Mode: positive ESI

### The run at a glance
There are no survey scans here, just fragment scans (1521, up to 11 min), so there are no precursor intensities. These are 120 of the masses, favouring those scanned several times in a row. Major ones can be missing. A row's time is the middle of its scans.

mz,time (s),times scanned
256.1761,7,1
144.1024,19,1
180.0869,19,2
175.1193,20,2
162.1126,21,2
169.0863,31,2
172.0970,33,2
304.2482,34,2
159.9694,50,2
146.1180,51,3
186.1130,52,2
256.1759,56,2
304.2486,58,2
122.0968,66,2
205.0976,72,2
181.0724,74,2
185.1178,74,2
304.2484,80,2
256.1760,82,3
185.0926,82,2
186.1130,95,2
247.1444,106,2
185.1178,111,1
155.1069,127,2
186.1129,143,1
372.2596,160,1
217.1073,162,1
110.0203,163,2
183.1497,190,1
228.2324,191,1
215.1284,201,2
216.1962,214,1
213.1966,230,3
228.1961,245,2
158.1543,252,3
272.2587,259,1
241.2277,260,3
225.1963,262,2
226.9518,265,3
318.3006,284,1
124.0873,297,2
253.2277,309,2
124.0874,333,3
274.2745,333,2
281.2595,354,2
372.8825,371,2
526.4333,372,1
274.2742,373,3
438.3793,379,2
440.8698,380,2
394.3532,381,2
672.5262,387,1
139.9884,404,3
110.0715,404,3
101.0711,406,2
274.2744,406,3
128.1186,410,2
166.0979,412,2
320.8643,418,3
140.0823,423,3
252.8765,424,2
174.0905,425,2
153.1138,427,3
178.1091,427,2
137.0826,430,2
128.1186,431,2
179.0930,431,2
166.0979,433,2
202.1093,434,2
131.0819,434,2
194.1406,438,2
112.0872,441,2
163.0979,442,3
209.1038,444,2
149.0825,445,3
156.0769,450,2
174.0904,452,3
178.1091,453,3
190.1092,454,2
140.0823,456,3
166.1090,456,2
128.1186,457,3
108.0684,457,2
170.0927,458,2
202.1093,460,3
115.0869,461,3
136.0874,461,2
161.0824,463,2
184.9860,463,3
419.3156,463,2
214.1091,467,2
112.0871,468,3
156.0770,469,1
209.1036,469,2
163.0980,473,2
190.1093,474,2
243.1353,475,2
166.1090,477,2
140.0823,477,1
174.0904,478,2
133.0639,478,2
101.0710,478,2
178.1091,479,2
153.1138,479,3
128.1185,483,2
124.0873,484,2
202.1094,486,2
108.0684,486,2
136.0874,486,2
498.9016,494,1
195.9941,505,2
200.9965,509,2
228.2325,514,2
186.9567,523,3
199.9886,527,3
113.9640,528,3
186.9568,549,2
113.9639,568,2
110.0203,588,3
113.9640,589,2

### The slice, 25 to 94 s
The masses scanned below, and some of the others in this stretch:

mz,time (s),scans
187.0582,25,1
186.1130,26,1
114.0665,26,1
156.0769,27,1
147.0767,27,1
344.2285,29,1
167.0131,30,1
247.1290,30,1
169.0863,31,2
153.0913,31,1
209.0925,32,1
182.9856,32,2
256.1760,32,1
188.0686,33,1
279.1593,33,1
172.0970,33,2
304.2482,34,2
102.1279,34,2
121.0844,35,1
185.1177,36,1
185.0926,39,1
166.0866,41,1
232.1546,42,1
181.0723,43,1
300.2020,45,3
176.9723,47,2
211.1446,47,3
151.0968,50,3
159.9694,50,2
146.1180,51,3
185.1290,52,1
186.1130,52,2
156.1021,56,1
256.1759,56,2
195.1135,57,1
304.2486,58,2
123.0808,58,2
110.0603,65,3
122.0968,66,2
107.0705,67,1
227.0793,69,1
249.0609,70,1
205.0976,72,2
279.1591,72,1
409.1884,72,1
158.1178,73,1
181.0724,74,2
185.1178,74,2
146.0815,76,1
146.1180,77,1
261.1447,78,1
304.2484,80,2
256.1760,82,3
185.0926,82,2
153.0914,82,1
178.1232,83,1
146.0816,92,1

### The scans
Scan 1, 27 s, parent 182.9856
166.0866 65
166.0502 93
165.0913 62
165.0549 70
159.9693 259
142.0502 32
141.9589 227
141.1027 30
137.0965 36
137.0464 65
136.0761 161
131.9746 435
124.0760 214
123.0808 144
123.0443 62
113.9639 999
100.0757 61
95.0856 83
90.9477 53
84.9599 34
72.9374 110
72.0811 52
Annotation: Probably not a sample metabolite as such: iron adduct ion, FeC5H7N2O2+. This scan alone may not settle the call.

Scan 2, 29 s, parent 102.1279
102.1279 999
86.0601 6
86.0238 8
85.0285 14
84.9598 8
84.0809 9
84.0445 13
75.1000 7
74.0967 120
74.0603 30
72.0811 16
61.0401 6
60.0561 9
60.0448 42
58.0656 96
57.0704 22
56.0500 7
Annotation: [M+H]+ of C6H15N; best candidate, uncertain: Triethylamine, CCN(CC)CC. This scan alone may not settle the call.
Peak formulas, by exact mass:
m/z 102.1279 precursor
m/z 74.0967 C4H12N+ (loss of C2H4)
m/z 72.0811 C4H10N+ (loss of C2H6)
m/z 58.0656 C3H8N+ (loss of C3H8)
m/z 57.0704 C4H9+ (loss of C2H7N)
Possible structures for C6H15N [M+H]+ (probability):
Triethylamine, CCN(CC)CC: 0.70
none of these: 0.30

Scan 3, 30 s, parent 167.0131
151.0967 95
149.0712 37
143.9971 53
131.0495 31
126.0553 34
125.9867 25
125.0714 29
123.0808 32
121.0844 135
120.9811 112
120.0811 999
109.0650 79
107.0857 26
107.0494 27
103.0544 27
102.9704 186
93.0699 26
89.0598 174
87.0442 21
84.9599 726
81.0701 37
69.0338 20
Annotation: Probably not a sample metabolite as such: calcium adduct ion, CaC5H7N2O2+. This scan alone may not settle the call.

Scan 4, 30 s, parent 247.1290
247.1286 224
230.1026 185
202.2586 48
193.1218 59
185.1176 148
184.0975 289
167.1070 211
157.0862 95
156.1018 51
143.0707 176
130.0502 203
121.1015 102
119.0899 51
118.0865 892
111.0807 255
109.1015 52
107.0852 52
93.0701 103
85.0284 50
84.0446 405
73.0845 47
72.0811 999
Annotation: [M+H]+ of C10H18N2O5; best candidate, uncertain: gamma-glutamylvaline, CC(C)C(NC(=O)CCC(N)C(=O)O)C(=O)O. Class: Carboxylic acids and derivatives.
Peak formulas, by exact mass:
m/z 247.1286 precursor
m/z 230.1026 C10H16NO5+ (loss of NH3)
m/z 184.0975 C9H14NO3+ (loss of CH5NO2)
m/z 157.0862 C8H13O3+ (loss of C2H6N2O2)
m/z 156.1018 C8H14NO2+ (loss of C2H5NO3)
m/z 143.0707 C7H11O3+
m/z 130.0502 C5H8NO3+
m/z 121.1015 C9H13+
m/z 118.0865 C5H12NO2+
m/z 111.0807 C7H11O+
m/z 109.1015 C8H13+
m/z 107.0852 C8H11+
m/z 93.0701 C7H9+
m/z 85.0284 C4H5O2+
m/z 84.0446 C4H6NO+
m/z 72.0811 C4H10N+
Possible structures for C10H18N2O5 [M+H]+ (probability):
gamma-glutamylvaline, CC(C)C(NC(=O)CCC(N)C(=O)O)C(=O)O: 0.66
2-amino-5-[[(1S)-1-carboxybutyl]amino]-5-oxopentanoic acid, CCCC(NC(=O)CCC(N)C(=O)O)C(=O)O: 0.04
none of these: 0.30

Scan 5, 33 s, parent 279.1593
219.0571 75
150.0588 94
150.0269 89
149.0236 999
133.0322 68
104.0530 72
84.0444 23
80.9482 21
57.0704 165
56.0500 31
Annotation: Ion C16H23O4+, likely [M+H]+ of C16H22O4; structure open. Class: Benzene and substituted derivatives.
Peak formulas, by exact mass:
m/z 149.0236 C8H5O3+
m/z 57.0704 C4H9+

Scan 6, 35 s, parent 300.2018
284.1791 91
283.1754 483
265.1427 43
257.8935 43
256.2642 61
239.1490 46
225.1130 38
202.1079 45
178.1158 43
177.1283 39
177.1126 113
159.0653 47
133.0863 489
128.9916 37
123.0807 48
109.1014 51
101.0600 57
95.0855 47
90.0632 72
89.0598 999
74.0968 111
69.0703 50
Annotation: Likely Hexaethylene glycol, OCCOCCOCCOCCOCCOCCO (C12H26O7, [M+NH4]+).
Peak formulas, by exact mass:
m/z 283.1754 C12H27O7+ (loss of NH3)
m/z 239.1490 C10H23O6+ from *OCCOCCOCCOCCOCCO
m/z 202.1079 C9H16NO4+
m/z 159.0653 C7H11O4+
m/z 133.0863 C6H13O3+ from *CCOCCOCCO
m/z 123.0807 C8H11O+
m/z 109.1014 C8H13+
m/z 101.0600 C5H9O2+
m/z 95.0855 C7H11+
m/z 89.0598 C4H9O2+ from *CCOCCO
m/z 69.0703 C5H9+
Possible structures for C12H26O7 [M+NH4]+ (probability):
Hexaethylene glycol, OCCOCCOCCOCCOCCOCCO: 0.88
none of these: 0.12

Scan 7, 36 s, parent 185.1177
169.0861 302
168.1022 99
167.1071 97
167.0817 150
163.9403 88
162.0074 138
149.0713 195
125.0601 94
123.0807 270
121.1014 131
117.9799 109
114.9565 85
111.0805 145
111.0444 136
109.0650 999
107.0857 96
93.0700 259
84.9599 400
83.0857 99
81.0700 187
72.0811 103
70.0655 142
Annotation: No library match. No confident formula. Precursor loses CH2O2 + H2O to 121.1014. By mass alone: 125.0601 C7H9O2+, 123.0807 C8H11O+, 121.1014 C9H13+, 111.0805 C7H11O+, 111.0444 C6H7O2+, 109.0650 C7H9O+, 107.0857 C8H11+, 93.0700 C7H9+, 83.0857 C6H11+, 81.0700 C6H9+.

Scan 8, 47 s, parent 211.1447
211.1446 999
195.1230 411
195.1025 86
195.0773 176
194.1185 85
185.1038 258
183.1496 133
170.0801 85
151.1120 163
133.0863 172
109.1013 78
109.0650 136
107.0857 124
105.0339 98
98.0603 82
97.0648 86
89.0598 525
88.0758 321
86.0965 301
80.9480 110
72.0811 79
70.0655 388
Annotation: Ion C11H19N2O2+, likely [M+H]+ of C11H18N2O2; structure open.
Peak formulas, by exact mass:
m/z 211.1446 precursor
m/z 194.1185 C11H16NO2+ (loss of NH3)
m/z 183.1496 C10H19N2O+ (loss of CO)
m/z 151.1120 C10H15O+ (loss of CH4N2O)
m/z 109.1013 C8H13+
m/z 109.0650 C7H9O+
m/z 107.0857 C8H11+
m/z 105.0339 C7H5O+
m/z 98.0603 C5H8NO+
m/z 97.0648 C6H9O+
m/z 88.0758 C4H10NO+
m/z 86.0965 C5H12N+
m/z 72.0811 C4H10N+
m/z 70.0655 C4H8N+

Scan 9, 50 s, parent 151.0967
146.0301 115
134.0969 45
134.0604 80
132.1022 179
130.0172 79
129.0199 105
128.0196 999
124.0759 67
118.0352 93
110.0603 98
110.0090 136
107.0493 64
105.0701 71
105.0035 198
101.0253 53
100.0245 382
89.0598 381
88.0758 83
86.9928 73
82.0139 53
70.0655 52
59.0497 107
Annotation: The ion is C6H15O4+. Some main peaks are unassigned, so the spectrum may be mixed.

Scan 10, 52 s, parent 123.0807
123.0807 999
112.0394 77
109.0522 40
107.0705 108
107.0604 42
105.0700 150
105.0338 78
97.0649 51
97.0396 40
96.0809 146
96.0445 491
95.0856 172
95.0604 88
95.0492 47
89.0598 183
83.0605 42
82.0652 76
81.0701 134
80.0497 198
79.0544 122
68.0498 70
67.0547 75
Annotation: The ion is C8H11O+.

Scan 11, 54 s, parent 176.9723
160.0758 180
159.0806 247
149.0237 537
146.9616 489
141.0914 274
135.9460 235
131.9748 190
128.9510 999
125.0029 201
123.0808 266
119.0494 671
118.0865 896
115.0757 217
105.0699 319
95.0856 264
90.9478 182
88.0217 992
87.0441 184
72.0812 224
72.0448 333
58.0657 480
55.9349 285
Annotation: Probably not a sample metabolite as such: iron adduct ion, FeC3H7NO4+. This scan alone may not settle the call.

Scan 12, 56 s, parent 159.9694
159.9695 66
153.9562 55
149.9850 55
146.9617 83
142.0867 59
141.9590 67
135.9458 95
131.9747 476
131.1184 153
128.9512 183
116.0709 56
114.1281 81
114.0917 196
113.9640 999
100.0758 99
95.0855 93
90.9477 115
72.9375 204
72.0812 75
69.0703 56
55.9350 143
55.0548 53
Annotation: Likely inorganic or metal-containing ion.

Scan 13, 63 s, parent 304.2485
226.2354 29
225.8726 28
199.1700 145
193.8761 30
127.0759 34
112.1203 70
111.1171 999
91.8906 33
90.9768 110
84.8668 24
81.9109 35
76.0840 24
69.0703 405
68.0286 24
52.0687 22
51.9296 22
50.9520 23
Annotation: Tentative composition C16H34NO4+. This spectrum alone may not be enough to confirm it.
Peak formulas, by exact mass:
m/z 199.1700 C12H23O2+
m/z 111.1171 C8H15+
m/z 69.0703 C5H9+
Possible structures for C16H30O4 [M+NH4]+ (probability):
2,2,4-Trimethyl-1,3-pentadienol diisobutyrate, CC(C)C(=O)OCC(C)(C)C(OC(=O)C(C)C)C(C)C: 0.47
(3-butanoyloxy-2,2,4-trimethylpentyl) butanoate, CCCC(=O)OCC(C)(C)C(OC(=O)CCC)C(C)C: 0.05
none of these: 0.48

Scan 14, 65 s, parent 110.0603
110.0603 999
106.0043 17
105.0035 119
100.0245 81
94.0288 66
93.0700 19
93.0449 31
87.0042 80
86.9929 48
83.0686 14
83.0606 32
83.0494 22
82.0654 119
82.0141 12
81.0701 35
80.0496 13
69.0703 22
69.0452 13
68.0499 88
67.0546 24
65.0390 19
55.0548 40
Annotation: Tentative composition C6H8NO+. This spectrum alone may not be enough to confirm it.

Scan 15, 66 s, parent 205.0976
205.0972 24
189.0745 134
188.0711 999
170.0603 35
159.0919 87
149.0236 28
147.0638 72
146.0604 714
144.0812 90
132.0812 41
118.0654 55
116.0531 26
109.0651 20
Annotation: Level 2: Tryptophan | C11H12N2O2 | [M+H]+ | NC(Cc1c[nH]c2ccccc12)C(=O)O The spectrum does not separate it from O=C(O)CNCc1c[nH]c2ccccc12.
Peak formulas, by exact mass:
m/z 205.0972 precursor
m/z 188.0711 C11H10NO2+ (loss of NH3)
m/z 170.0603 C11H8NO+ (loss of H2O + NH3)
m/z 159.0919 C10H11N2+ (loss of CH2O2)
m/z 146.0604 C9H8NO+ (loss of C2H5NO)
m/z 144.0812 C10H10N+ (loss of CH3NO2)
m/z 132.0812 C9H10N+ (loss of C2H3NO2)
m/z 118.0654 C8H8N+ (loss of C3H5NO2)

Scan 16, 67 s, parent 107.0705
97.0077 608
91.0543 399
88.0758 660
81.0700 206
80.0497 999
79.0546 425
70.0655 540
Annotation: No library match. No confident formula. By mass alone: 70.0655 C4H8N+.

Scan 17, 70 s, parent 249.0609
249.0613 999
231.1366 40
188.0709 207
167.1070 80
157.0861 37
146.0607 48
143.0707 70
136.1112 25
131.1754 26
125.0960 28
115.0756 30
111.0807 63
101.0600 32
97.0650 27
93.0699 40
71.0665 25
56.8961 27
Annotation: Appears at about the same time as scan 15, and the two masses fit one molecule, C11H12N2O2, as [M+H]+ there and [M+2Na-H]+ here. From this scan alone: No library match. No confident formula. By mass alone: 143.0707 C7H11O3+, 115.0756 C6H11O2+, 101.0600 C5H9O2+.

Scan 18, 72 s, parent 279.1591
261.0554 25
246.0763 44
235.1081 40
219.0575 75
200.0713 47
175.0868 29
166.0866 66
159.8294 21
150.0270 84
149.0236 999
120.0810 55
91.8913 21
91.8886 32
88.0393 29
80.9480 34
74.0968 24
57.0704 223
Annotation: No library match. Ranked ion formulas (unconfirmed): C16H23O4+, score 0.28. By mass alone: 120.0810 C8H10N+, 57.0704 C4H9+.

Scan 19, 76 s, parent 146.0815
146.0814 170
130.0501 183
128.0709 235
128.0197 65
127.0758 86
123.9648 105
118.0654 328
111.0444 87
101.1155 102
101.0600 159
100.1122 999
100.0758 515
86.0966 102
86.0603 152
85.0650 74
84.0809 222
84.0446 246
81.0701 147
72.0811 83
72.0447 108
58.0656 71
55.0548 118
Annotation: The ion is C6H12NO3+. Possibly formed in the source.
Peak formulas, by exact mass:
m/z 146.0814 precursor
m/z 130.0501 C5H8NO3+ (loss of CH4)
m/z 128.0709 C6H10NO2+ (loss of H2O)
m/z 111.0444 C6H7O2+ (loss of H2O + NH3)
m/z 101.0600 C5H9O2+ (loss of CH3NO)
m/z 100.0758 C5H10NO+ (loss of CH2O2)
m/z 86.0603 C4H8NO+ (loss of C2H4O2)
m/z 85.0650 C5H9O+ (loss of CH3NO2)
m/z 84.0809 C5H10N+ (loss of CH2O3)
m/z 84.0446 C4H6NO+ (loss of C2H6O2)
m/z 72.0811 C4H10N+ (loss of C2H2O3)
m/z 72.0447 C3H6NO+ (loss of C3H6O2)
m/z 58.0656 C3H8N+ (loss of C3H4O3)
m/z 55.0548 C4H7+ (loss of C2H5NO3)

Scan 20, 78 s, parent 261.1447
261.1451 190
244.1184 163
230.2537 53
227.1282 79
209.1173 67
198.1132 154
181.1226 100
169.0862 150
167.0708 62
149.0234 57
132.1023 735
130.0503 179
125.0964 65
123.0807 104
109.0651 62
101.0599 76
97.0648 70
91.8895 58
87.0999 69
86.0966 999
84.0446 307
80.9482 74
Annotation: Ion C11H21N2O5+, likely [M+H]+ of C11H20N2O5; structure open. Class: Carboxylic acids and derivatives.
Peak formulas, by exact mass:
m/z 261.1451 precursor
m/z 244.1184 C11H18NO5+ (loss of NH3)
m/z 198.1132 C10H16NO3+ (loss of CH5NO2)
m/z 169.0862 C9H13O3+ (loss of C2H8N2O2)
m/z 167.0708 C9H11O3+
m/z 132.1023 C6H14NO2+
m/z 130.0503 C5H8NO3+
m/z 125.0964 C8H13O+
m/z 123.0807 C8H11O+
m/z 109.0651 C7H9O+
m/z 101.0599 C5H9O2+
m/z 97.0648 C6H9O+
m/z 86.0966 C5H12N+
m/z 84.0446 C4H6NO+
Possible structures for C11H20N2O5 [M+H]+ (probability):
gamma-Glutamylleucine, CC(C)CC(NC(=O)CCC(N)C(=O)O)C(=O)O: 0.13
gamma-Glu-Ile, CCC(C)C(NC(=O)CCC(N)C(=O)O)C(=O)O: 0.06
none of these: 0.81

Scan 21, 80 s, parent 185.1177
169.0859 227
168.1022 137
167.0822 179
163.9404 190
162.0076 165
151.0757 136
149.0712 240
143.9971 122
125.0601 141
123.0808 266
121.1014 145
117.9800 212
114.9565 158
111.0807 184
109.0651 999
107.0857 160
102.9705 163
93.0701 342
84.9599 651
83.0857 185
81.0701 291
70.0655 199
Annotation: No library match. No confident formula. Precursor loses CH2O2 + H2O to 121.1014. By mass alone: 125.0601 C7H9O2+, 123.0808 C8H11O+, 121.1014 C9H13+, 111.0807 C7H11O+, 109.0651 C7H9O+, 107.0857 C8H11+, 93.0701 C7H9+, 83.0857 C6H11+, 81.0701 C6H9+.

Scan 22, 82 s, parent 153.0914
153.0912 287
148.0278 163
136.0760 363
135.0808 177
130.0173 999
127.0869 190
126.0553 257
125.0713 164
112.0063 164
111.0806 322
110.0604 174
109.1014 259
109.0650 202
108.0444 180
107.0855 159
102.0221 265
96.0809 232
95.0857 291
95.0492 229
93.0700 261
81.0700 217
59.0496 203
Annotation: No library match. No confident formula. Precursor loses H2O to 135.0808, C2H2O to 111.0806, CO2 to 109.1014, C2H4O2 to 93.0700. By mass alone: 135.0808 C9H11O+, 125.0713 C6H9N2O+, 111.0806 C7H11O+, 110.0604 C6H8NO+, 109.1014 C8H13+, 109.0650 C7H9O+, 108.0444 C6H6NO+, 107.0855 C8H11+, 96.0809 C6H10N+, 95.0857 C7H11+, 95.0492 C6H7O+, 93.0700 C7H9+, 81.0700 C6H9+, 59.0496 C3H7O+.

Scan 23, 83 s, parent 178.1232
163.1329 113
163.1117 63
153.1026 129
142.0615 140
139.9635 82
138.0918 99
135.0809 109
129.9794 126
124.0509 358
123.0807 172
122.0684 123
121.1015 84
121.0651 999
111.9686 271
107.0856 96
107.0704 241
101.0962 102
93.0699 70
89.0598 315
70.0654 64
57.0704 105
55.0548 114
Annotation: Tentative composition C11H16NO+. Some main peaks are unassigned, so the spectrum may be mixed.

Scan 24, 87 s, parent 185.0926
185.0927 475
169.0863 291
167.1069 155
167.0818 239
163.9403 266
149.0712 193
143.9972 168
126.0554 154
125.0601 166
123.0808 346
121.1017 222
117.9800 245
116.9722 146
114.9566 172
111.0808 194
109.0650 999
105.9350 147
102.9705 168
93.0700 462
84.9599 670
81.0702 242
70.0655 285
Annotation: Ion C8H13N2O3+, likely [M+H]+ of C8H12N2O3; structure open.

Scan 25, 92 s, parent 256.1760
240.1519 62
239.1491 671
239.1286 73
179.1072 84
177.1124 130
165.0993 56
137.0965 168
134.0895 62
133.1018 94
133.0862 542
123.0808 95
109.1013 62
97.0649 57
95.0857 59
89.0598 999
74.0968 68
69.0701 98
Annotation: Likely pentaethylene glycol, OCCOCCOCCOCCOCCO (C10H22O6, [M+NH4]+). Class: Organooxygen compounds.
Peak formulas, by exact mass:
m/z 239.1491 C10H23O6+ (loss of NH3)
m/z 177.1124 C8H17O4+ from *CCOCCOCCOCCO
m/z 137.0965 C9H13O+
m/z 133.0862 C6H13O3+ from *CCOCCOCCO
m/z 123.0808 C8H11O+
m/z 109.1013 C8H13+
m/z 97.0649 C6H9O+
m/z 95.0857 C7H11+
m/z 89.0598 C4H9O2+ from *CCOCCO
m/z 69.0701 C5H9+
Possible structures for C10H22O6 [M+NH4]+ (probability):
pentaethylene glycol, OCCOCCOCCOCCOCCO: 0.87
none of these: 0.13

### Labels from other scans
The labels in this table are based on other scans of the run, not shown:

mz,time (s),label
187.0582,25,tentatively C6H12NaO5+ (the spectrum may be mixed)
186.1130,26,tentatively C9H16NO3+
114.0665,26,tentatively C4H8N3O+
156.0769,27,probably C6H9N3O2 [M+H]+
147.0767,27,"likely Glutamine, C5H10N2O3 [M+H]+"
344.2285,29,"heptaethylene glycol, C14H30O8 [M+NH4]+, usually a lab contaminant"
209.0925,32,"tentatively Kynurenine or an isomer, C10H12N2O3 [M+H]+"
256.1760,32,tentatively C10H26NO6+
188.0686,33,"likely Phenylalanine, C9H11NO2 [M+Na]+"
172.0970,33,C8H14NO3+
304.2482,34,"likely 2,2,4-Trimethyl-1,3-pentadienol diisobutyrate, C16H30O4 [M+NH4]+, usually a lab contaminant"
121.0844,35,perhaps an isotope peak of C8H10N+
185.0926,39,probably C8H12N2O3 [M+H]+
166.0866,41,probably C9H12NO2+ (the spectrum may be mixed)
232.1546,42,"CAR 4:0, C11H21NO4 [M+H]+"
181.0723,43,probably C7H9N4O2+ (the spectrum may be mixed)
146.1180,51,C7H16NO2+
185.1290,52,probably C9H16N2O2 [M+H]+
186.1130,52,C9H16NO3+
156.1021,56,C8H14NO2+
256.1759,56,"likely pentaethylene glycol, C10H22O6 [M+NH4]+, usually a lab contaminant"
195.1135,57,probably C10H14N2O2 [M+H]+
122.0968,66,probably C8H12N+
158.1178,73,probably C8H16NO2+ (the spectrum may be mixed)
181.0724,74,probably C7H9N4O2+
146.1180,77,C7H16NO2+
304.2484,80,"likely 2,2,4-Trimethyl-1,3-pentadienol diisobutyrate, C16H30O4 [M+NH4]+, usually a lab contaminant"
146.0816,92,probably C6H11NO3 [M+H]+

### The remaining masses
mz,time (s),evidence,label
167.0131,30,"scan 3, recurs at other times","probably a calcium adduct ion (perhaps background, or a peak's tail)"
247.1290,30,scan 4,"tentatively gamma-glutamylvaline, C10H18N2O5 [M+H]+"
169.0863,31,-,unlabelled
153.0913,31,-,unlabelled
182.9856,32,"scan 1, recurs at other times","probably an iron adduct ion (perhaps background, or a peak's tail)"
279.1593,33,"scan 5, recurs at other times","probably C16H22O4 [M+H]+ (perhaps background, or a peak's tail)"
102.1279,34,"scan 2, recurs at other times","tentatively Triethylamine, C6H15N [M+H]+, usually a lab contaminant (perhaps background, or a peak's tail)"
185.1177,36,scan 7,unlabelled
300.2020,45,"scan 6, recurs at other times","likely Hexaethylene glycol, C12H26O7 [M+NH4]+, usually a lab contaminant (perhaps background, or a peak's tail)"
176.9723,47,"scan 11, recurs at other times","probably an iron adduct ion (perhaps background, or a peak's tail)"
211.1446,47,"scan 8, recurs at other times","probably C11H18N2O2 [M+H]+ (perhaps background, or a peak's tail)"
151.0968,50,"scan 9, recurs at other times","probably C6H15O4+ (the spectrum may be mixed) (perhaps background, or a peak's tail)"
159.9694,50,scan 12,probably an inorganic or metal-containing ion
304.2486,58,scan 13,tentatively C16H34NO4+
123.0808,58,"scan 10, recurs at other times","probably C8H11O+ (perhaps background, or a peak's tail)"
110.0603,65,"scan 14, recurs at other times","tentatively C6H8NO+ (perhaps background, or a peak's tail)"
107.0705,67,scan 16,unlabelled
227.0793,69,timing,probably [M+Na]+ of the molecule that gives 205.0976 (putatively Tryptophan or an isomer)
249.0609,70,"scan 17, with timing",probably [M+2Na-H]+ of the molecule that gives 205.0976 (putatively Tryptophan or an isomer)
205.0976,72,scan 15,"putatively Tryptophan or an isomer, C11H12N2O2 [M+H]+"
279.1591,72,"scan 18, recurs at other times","unlabelled (perhaps background, or a peak's tail)"
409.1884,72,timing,probably [2M+H]+ of the molecule that gives 205.0976 (putatively Tryptophan or an isomer)
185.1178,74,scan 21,unlabelled
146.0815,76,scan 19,C6H12NO3+
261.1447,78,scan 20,probably C11H20N2O5 [M+H]+
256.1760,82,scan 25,"likely pentaethylene glycol, C10H22O6 [M+NH4]+, usually a lab contaminant"
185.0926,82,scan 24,probably C8H12N2O3 [M+H]+
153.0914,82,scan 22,unlabelled
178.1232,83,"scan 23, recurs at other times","tentatively C11H16NO+ (the spectrum may be mixed) (perhaps background, or a peak's tail)"

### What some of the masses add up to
- At 72 s, 4 masses probably come from one molecule, putatively Tryptophan or an isomer (C11H12N2O2): 205.0976 [M+H]+, 227.0793 [M+Na]+, 249.0609 [M+2Na-H]+ and 409.1884 [2M+H]+.